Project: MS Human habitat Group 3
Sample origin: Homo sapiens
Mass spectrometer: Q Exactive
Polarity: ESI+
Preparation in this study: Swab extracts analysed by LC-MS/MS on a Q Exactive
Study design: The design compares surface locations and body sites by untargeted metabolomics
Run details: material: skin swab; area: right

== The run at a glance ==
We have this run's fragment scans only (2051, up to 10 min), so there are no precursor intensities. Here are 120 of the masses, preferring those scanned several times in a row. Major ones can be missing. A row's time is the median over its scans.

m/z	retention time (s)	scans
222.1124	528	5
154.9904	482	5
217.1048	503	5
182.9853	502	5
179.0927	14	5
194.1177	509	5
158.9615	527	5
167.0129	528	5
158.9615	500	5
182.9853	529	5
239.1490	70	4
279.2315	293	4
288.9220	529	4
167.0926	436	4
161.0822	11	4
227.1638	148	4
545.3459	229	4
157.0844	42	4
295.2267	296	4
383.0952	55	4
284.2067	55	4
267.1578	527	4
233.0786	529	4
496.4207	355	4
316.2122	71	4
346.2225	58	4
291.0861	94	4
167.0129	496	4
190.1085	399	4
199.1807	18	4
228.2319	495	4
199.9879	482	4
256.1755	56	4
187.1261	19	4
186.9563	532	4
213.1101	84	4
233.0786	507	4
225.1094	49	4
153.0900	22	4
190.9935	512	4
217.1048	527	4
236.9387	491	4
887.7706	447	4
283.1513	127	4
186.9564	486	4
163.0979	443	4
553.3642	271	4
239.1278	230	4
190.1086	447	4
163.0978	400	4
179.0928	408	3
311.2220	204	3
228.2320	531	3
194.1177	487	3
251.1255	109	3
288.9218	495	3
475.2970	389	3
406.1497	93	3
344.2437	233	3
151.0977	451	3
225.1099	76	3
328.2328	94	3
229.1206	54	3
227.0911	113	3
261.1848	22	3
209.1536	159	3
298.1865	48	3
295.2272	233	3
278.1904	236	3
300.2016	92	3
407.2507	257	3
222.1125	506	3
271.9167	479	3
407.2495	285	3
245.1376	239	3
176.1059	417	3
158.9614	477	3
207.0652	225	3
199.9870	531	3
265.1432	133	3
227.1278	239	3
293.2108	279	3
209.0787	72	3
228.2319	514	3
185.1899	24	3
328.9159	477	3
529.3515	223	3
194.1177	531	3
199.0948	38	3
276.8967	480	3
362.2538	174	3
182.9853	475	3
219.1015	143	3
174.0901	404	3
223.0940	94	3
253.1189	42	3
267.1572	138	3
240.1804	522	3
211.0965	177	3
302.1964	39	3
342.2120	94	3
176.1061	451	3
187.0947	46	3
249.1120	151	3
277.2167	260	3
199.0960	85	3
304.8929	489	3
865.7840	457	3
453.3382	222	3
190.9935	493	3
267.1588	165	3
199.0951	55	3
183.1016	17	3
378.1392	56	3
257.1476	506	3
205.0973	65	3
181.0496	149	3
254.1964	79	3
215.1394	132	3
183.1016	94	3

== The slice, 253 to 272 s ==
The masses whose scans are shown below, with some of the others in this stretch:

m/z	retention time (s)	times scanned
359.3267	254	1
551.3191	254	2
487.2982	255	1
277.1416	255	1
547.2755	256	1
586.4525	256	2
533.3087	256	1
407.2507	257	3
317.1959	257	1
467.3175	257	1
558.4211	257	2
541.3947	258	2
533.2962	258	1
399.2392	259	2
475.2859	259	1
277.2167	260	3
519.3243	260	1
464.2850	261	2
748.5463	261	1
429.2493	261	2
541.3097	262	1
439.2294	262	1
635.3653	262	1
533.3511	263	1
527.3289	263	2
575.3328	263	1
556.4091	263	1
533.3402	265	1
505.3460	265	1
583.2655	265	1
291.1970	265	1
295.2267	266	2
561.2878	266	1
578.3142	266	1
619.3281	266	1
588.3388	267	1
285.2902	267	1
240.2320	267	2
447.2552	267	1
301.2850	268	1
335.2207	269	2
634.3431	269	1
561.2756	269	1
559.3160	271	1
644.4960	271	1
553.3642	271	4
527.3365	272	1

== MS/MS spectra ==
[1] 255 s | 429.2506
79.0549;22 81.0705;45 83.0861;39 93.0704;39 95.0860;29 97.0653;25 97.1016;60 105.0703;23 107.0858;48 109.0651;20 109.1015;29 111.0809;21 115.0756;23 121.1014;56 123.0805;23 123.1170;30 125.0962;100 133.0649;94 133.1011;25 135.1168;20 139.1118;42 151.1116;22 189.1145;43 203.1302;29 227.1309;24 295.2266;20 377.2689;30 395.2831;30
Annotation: Ion formula probably C22H37O8+. A better scan would help confirm this. (p = 0.89).
Peaks:
  79.0549 = C6H7+
  81.0705 = C6H9+
  83.0861 = C6H11+
  93.0704 = C7H9+
  95.0860 = C7H11+
  97.0653 = C6H9O+
  97.1016 = C7H13+
  105.0703 = C8H9+
  107.0858 = C8H11+
  109.0651 = C7H9O+
  109.1015 = C8H13+
  111.0809 = C7H11O+
  115.0756 = C6H11O2+
  121.1014 = C9H13+
  123.1170 = C9H15+
  133.0649 = C9H9O+
  135.1168 = C10H15+
  139.1118 = C9H15O+
  151.1116 = C10H15O+
  295.2266 = C18H31O3+

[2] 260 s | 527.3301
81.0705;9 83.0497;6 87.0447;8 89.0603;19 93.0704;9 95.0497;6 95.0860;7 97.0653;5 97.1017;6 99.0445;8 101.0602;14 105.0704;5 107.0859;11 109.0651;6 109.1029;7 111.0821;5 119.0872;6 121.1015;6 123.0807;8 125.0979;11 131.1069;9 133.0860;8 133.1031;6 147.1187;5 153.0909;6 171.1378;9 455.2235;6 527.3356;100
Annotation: By mass alone: 131.1069 C7H15O2+, 121.1015 C9H13+, 109.0651 C7H9O+, 107.0859 C8H11+, 105.0704 C8H9+, 101.0602 C5H9O2+, 99.0445 C5H7O2+, 97.1017 C7H13+, 97.0653 C6H9O+, 95.0860 C7H11+, 95.0497 C6H7O+, 93.0704 C7H9+, 89.0603 C4H9O2+, 87.0447 C4H7O2+, 83.0497 C5H7O+, 81.0705 C6H9+.

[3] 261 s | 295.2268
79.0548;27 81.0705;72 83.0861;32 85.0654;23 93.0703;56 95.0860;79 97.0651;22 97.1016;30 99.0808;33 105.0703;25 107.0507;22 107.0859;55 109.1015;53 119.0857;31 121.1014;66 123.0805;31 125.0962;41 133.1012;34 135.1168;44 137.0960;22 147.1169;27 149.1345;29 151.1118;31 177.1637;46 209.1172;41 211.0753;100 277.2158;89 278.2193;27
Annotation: Likely formula C18H30O3 ([M+H]+, ion C18H31O3+). (p = 0.97).
Peaks:
  79.0548 = C6H7+
  81.0705 = C6H9+
  83.0861 = C6H11+
  85.0654 = C5H9O+
  93.0703 = C7H9+
  95.0860 = C7H11+
  97.0651 = C6H9O+
  97.1016 = C7H13+
  99.0808 = C6H11O+
  105.0703 = C8H9+
  107.0859 = C8H11+
  109.1015 = C8H13+
  119.0857 = C9H11+
  121.1014 = C9H13+
  135.1168 = C10H15+
  137.0960 = C9H13O+
  147.1169 = C11H15+
  151.1118 = C10H15O+
  177.1637 = C13H21+
  209.1172 = C12H17O3+ loss of C6H14
  277.2158 = C18H29O2+ loss of H2O

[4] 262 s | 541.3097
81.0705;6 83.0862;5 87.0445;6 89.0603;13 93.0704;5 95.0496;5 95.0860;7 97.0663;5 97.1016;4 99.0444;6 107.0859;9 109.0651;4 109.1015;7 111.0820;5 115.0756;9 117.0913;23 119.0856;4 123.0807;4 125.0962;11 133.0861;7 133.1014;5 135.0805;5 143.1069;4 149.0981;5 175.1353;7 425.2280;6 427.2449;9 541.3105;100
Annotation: By mass alone: 143.1069 C8H15O2+, 119.0856 C9H11+, 117.0913 C6H13O2+, 115.0756 C6H11O2+, 109.1015 C8H13+, 109.0651 C7H9O+, 107.0859 C8H11+, 99.0444 C5H7O2+, 97.1016 C7H13+, 95.0860 C7H11+, 95.0496 C6H7O+, 93.0704 C7H9+, 89.0603 C4H9O2+, 87.0445 C4H7O2+, 83.0862 C6H11+, 81.0705 C6H9+.

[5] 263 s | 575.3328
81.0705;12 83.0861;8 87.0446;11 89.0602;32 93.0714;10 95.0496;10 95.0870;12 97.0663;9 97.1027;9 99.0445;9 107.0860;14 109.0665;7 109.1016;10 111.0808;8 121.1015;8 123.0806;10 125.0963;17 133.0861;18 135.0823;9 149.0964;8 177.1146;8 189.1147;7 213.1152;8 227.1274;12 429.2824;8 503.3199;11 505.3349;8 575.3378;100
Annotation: By mass alone: 149.0964 C10H13O+, 121.1015 C9H13+, 111.0808 C7H11O+, 109.1016 C8H13+, 107.0860 C8H11+, 99.0445 C5H7O2+, 95.0496 C6H7O+, 89.0602 C4H9O2+, 87.0446 C4H7O2+, 83.0861 C6H11+, 81.0705 C6H9+.

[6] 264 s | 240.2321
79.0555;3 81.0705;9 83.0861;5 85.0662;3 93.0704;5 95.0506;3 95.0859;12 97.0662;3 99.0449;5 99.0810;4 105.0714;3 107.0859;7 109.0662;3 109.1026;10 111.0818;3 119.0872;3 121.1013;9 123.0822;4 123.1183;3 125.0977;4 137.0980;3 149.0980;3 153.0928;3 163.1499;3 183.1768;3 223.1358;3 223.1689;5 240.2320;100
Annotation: The ion is C15H30NO+. A better scan would help confirm this.

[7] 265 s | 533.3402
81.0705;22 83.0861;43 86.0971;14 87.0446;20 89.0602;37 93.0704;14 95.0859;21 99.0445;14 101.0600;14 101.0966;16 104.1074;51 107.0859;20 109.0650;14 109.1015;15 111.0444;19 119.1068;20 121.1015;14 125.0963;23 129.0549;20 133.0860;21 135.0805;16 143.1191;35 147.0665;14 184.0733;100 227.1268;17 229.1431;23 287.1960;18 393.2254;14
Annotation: By mass alone: 135.0805 C9H11O+, 129.0549 C6H9O3+, 121.1015 C9H13+, 119.1068 C6H15O2+, 111.0444 C6H7O2+, 109.1015 C8H13+, 109.0650 C7H9O+, 107.0859 C8H11+, 104.1074 C5H14NO+, 101.0966 C6H13O+, 101.0600 C5H9O2+, 99.0445 C5H7O2+, 95.0859 C7H11+, 93.0704 C7H9+, 89.0602 C4H9O2+, 87.0446 C4H7O2+, 86.0971 C5H12N+, 83.0861 C6H11+, 81.0705 C6H9+.

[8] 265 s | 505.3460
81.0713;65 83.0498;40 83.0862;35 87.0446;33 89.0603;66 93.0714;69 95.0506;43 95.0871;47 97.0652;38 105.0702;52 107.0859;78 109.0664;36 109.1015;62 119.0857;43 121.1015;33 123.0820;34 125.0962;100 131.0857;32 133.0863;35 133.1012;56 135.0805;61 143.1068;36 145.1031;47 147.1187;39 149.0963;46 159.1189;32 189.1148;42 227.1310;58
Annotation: By mass alone: 149.0963 C10H13O+, 143.1068 C8H15O2+, 131.0857 C10H11+, 121.1015 C9H13+, 119.0857 C9H11+, 109.1015 C8H13+, 107.0859 C8H11+, 105.0702 C8H9+, 97.0652 C6H9O+, 89.0603 C4H9O2+, 87.0446 C4H7O2+, 83.0862 C6H11+, 83.0498 C5H7O+.

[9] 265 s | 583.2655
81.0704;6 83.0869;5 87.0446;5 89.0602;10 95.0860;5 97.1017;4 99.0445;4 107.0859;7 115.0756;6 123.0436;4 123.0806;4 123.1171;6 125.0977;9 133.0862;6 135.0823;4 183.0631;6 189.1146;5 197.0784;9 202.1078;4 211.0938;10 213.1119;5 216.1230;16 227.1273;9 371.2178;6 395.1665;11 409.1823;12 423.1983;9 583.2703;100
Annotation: By mass alone: 123.1171 C9H15+, 115.0756 C6H11O2+, 107.0859 C8H11+, 99.0445 C5H7O2+, 97.1017 C7H13+, 95.0860 C7H11+, 89.0602 C4H9O2+, 87.0446 C4H7O2+, 81.0704 C6H9+.

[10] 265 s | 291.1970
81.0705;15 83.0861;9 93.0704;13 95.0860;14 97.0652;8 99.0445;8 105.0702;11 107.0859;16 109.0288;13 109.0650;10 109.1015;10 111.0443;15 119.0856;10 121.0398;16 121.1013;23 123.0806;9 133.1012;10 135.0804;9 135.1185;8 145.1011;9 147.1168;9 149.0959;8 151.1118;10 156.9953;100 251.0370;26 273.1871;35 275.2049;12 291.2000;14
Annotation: Ion formula probably C18H27O3+. A better scan would help confirm this.

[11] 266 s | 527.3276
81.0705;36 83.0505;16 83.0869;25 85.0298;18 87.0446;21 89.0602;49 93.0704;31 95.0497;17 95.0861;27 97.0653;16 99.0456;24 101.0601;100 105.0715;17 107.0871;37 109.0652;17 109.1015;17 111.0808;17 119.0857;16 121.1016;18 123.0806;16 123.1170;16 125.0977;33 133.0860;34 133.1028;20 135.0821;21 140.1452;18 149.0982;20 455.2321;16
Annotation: By mass alone: 123.1170 C9H15+, 121.1016 C9H13+, 119.0857 C9H11+, 111.0808 C7H11O+, 109.1015 C8H13+, 109.0652 C7H9O+, 101.0601 C5H9O2+, 97.0653 C6H9O+, 95.0861 C7H11+, 95.0497 C6H7O+, 93.0704 C7H9+, 89.0602 C4H9O2+, 87.0446 C4H7O2+, 81.0705 C6H9+.

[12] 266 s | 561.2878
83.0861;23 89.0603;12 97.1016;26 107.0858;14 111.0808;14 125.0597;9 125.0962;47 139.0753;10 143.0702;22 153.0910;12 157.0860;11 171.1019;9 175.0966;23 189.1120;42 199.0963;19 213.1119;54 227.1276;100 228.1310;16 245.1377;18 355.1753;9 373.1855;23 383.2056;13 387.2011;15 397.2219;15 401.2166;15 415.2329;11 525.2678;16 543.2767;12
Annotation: Ion formula probably C27H45O12+.
Peaks:
  83.0861 = C6H11+
  89.0603 = C4H9O2+
  97.1016 = C7H13+
  107.0858 = C8H11+
  111.0808 = C7H11O+
  125.0597 = C7H9O2+
  139.0753 = C8H11O2+
  143.0702 = C7H11O3+
  153.0910 = C9H13O2+
  157.0860 = C8H13O3+
  171.1019 = C9H15O3+
  175.0966 = C8H15O4+
  189.1120 = C9H17O4+
  199.0963 = C10H15O4+
  213.1119 = C11H17O4+
  227.1276 = C12H19O4+
  355.1753 = C18H27O7+
  373.1855 = C18H29O8+
  383.2056 = C20H31O7+
  387.2011 = C19H31O8+
  397.2219 = C21H33O7+
  401.2166 = C20H33O8+
  415.2329 = C21H35O8+

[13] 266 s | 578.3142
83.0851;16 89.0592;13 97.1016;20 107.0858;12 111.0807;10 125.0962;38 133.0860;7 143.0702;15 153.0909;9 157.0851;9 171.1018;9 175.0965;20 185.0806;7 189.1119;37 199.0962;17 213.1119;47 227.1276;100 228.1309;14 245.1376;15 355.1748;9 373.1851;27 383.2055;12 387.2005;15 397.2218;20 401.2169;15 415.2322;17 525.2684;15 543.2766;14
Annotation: Ion formula probably C27H48NO12+.
Peaks:
  83.0851 = C6H11+
  89.0592 = C4H9O2+
  97.1016 = C7H13+
  107.0858 = C8H11+
  111.0807 = C7H11O+
  143.0702 = C7H11O3+
  153.0909 = C9H13O2+
  171.1018 = C9H15O3+
  175.0965 = C8H15O4+
  185.0806 = C9H13O4+
  189.1119 = C9H17O4+
  199.0962 = C10H15O4+
  213.1119 = C11H17O4+
  227.1276 = C12H19O4+
  355.1748 = C18H27O7+
  373.1851 = C18H29O8+
  383.2055 = C20H31O7+
  387.2005 = C19H31O8+
  397.2218 = C21H33O7+
  401.2169 = C20H33O8+
  415.2322 = C21H35O8+
  525.2684 = C27H41O10+ loss of 2 H2O + NH3

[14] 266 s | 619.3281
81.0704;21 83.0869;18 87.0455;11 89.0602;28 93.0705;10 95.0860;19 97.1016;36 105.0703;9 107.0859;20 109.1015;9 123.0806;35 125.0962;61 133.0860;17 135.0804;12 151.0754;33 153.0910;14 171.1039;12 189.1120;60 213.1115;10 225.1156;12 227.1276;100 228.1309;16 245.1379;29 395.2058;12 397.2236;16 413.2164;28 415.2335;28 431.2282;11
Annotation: By mass alone: 109.1015 C8H13+, 107.0859 C8H11+, 105.0703 C8H9+, 97.1016 C7H13+, 95.0860 C7H11+, 93.0705 C7H9+, 89.0602 C4H9O2+, 81.0704 C6H9+.

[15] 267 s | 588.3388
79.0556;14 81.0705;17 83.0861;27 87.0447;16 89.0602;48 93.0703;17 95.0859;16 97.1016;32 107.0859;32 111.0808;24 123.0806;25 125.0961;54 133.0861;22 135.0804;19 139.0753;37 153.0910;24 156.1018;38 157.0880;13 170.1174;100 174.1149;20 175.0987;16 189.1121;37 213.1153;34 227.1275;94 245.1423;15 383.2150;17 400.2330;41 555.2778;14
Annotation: Ion formula probably C29H50NO11+. (p = 0.59).
Peaks:
  81.0705 = C6H9+
  83.0861 = C6H11+
  87.0447 = C4H7O2+
  89.0602 = C4H9O2+
  93.0703 = C7H9+
  95.0859 = C7H11+
  97.1016 = C7H13+
  107.0859 = C8H11+
  111.0808 = C7H11O+
  135.0804 = C9H11O+
  139.0753 = C8H11O2+
  153.0910 = C9H13O2+
  156.1018 = C8H14NO2+
  157.0880 = C11H11N+•
  170.1174 = C9H16NO2+
  175.0987 = C11H13NO+•
  189.1121 = C9H17O4+
  213.1153 = C14H15NO+•
  227.1275 = C12H19O4+
  245.1423 = C15H19NO2+•
  400.2330 = C20H34NO7+

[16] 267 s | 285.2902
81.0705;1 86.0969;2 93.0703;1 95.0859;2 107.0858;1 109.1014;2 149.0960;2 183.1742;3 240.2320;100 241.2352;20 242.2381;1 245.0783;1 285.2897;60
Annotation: Likely N-[3-(Dimethylamino)propyl]dodecanamide, CCCCCCCCCCCC(=O)NCCCN(C)C or a close isomer (C17H36N2O, [M+H]+). (p = 0.90). Class: Fatty Acyls.
Peaks:
  240.2320 = C15H30NO+ loss of C2H7N
  285.2897 = C17H37N2O+ (precursor)

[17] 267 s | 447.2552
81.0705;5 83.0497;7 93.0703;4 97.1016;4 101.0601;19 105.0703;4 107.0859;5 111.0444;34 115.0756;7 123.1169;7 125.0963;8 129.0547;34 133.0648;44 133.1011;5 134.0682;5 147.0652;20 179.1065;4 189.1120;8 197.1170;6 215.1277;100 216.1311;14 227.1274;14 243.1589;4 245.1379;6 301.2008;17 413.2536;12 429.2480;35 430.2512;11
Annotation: Ranked ion formulas (unconfirmed): C20H40NaO9+, score 0.61. The first would be C20H40O9 as [M+Na]+. Assuming C20H40NaO9+: fragment formulas: 429.2480 C20H38NaO8+, 301.2008 C16H29O5+, 245.1379 C12H21O5+, 243.1589 C13H23O4+, 227.1274 C12H19O4+, 215.1277 C11H19O4+, 197.1170 C11H17O3+, 189.1120 C9H17O4+, 147.0652 C6H11O4+, 133.0648 C9H9O+, 129.0547 C6H9O3+, 123.1169 C9H15+, 115.0756 C6H11O2+, 111.0444 C6H7O2+, 107.0859 C8H11+, 101.0601 C5H9O2+, 97.1016 C7H13+, 83.0497 C5H7O+, 81.0705 C6H9+.

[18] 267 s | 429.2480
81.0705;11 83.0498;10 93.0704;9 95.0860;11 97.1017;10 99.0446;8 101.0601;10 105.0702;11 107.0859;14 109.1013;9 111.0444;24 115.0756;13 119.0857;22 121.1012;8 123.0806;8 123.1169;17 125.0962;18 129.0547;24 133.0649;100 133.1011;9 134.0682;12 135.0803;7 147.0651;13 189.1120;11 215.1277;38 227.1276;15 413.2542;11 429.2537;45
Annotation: Likely formula C22H36O8 ([M+H]+, ion C22H37O8+). (p = 0.77).
Peaks:
  81.0705 = C6H9+
  83.0498 = C5H7O+
  93.0704 = C7H9+
  95.0860 = C7H11+
  97.1017 = C7H13+
  99.0446 = C5H7O2+
  101.0601 = C5H9O2+
  105.0702 = C8H9+
  107.0859 = C8H11+
  109.1013 = C8H13+
  111.0444 = C6H7O2+
  115.0756 = C6H11O2+
  119.0857 = C9H11+
  121.1012 = C9H13+
  123.1169 = C9H15+
  129.0547 = C6H9O3+
  133.0649 = C9H9O+
  135.0803 = C9H11O+
  147.0651 = C6H11O4+
  189.1120 = C9H17O4+
  215.1277 = C11H19O4+
  227.1276 = C12H19O4+
  429.2537 = C22H37O8+ (precursor)
Possible structures for C22H36O8 [M+H]+ (probability):
  CC1(C)COC(=O)CCCCC(=O)OCC(C)(C)COC(=O)CCCCC(=O)OC1 (47%)
  not listed (53%)

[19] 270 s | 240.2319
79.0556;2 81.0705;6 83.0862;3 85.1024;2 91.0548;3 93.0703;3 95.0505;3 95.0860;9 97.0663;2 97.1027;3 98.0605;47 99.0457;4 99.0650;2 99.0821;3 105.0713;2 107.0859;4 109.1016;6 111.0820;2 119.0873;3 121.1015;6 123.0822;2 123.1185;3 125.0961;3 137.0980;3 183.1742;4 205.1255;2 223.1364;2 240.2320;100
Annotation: Ion formula probably C15H30NO+. (p = 0.81).
Peaks:
  81.0705 = C6H9+
  83.0862 = C6H11+
  91.0548 = C7H7+
  93.0703 = C7H9+
  95.0860 = C7H11+
  98.0605 = C5H8NO+
  107.0859 = C8H11+
  109.1016 = C8H13+
  121.1015 = C9H13+
  183.1742 = C12H23O+ loss of C3H7N
  240.2320 = C15H30NO+ (precursor)

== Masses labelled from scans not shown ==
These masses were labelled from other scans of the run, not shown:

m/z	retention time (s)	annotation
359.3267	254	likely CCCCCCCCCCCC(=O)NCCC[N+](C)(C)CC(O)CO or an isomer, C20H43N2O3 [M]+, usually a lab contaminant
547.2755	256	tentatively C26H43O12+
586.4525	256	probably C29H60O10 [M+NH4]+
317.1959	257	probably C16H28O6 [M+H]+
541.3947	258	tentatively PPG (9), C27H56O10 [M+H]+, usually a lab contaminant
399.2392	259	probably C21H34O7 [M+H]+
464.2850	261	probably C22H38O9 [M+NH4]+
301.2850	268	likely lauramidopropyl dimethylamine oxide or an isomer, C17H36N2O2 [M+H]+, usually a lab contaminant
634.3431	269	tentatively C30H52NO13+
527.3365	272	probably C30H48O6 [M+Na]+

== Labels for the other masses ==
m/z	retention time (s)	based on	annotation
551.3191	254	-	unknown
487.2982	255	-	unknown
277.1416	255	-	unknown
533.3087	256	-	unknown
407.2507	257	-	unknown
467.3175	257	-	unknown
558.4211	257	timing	probably [M+NH4]+ of the molecule that gives 541.3947 (tentatively PPG (9)), usually a lab contaminant
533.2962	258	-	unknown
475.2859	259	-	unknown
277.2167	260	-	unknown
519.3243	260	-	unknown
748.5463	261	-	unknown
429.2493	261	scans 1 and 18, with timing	probably [M+H-H2O]+ of the molecule that gives 464.2850 (C22H38O9)
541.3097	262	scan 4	unknown
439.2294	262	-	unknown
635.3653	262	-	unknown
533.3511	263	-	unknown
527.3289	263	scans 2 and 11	unknown
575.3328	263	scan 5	unknown
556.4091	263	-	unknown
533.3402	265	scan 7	unknown
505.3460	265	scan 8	unknown
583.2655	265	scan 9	unknown
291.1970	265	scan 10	tentatively C18H27O3+
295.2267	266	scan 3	probably C18H30O3 [M+H]+
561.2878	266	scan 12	tentatively C27H45O12+
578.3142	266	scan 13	tentatively C27H48NO12+
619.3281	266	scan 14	unknown
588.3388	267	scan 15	tentatively C29H50NO11+
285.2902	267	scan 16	likely N-[3-(Dimethylamino)propyl]dodecanamide or an isomer, C17H36N2O [M+H]+, usually a lab contaminant
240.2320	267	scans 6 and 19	probably C15H30NO+
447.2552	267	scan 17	unknown
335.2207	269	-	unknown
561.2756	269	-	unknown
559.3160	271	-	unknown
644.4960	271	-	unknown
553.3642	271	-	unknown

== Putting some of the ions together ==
- At 258 s, 2 masses probably come from one molecule, tentatively PPG (9) (C27H56O10), usually a lab contaminant: 541.3947 [M+H]+ and 558.4211 [M+NH4]+.
- At 261 s, 2 masses probably come from one molecule, C22H38O9: 464.2850 [M+NH4]+ and 429.2493 [M+H-H2O]+.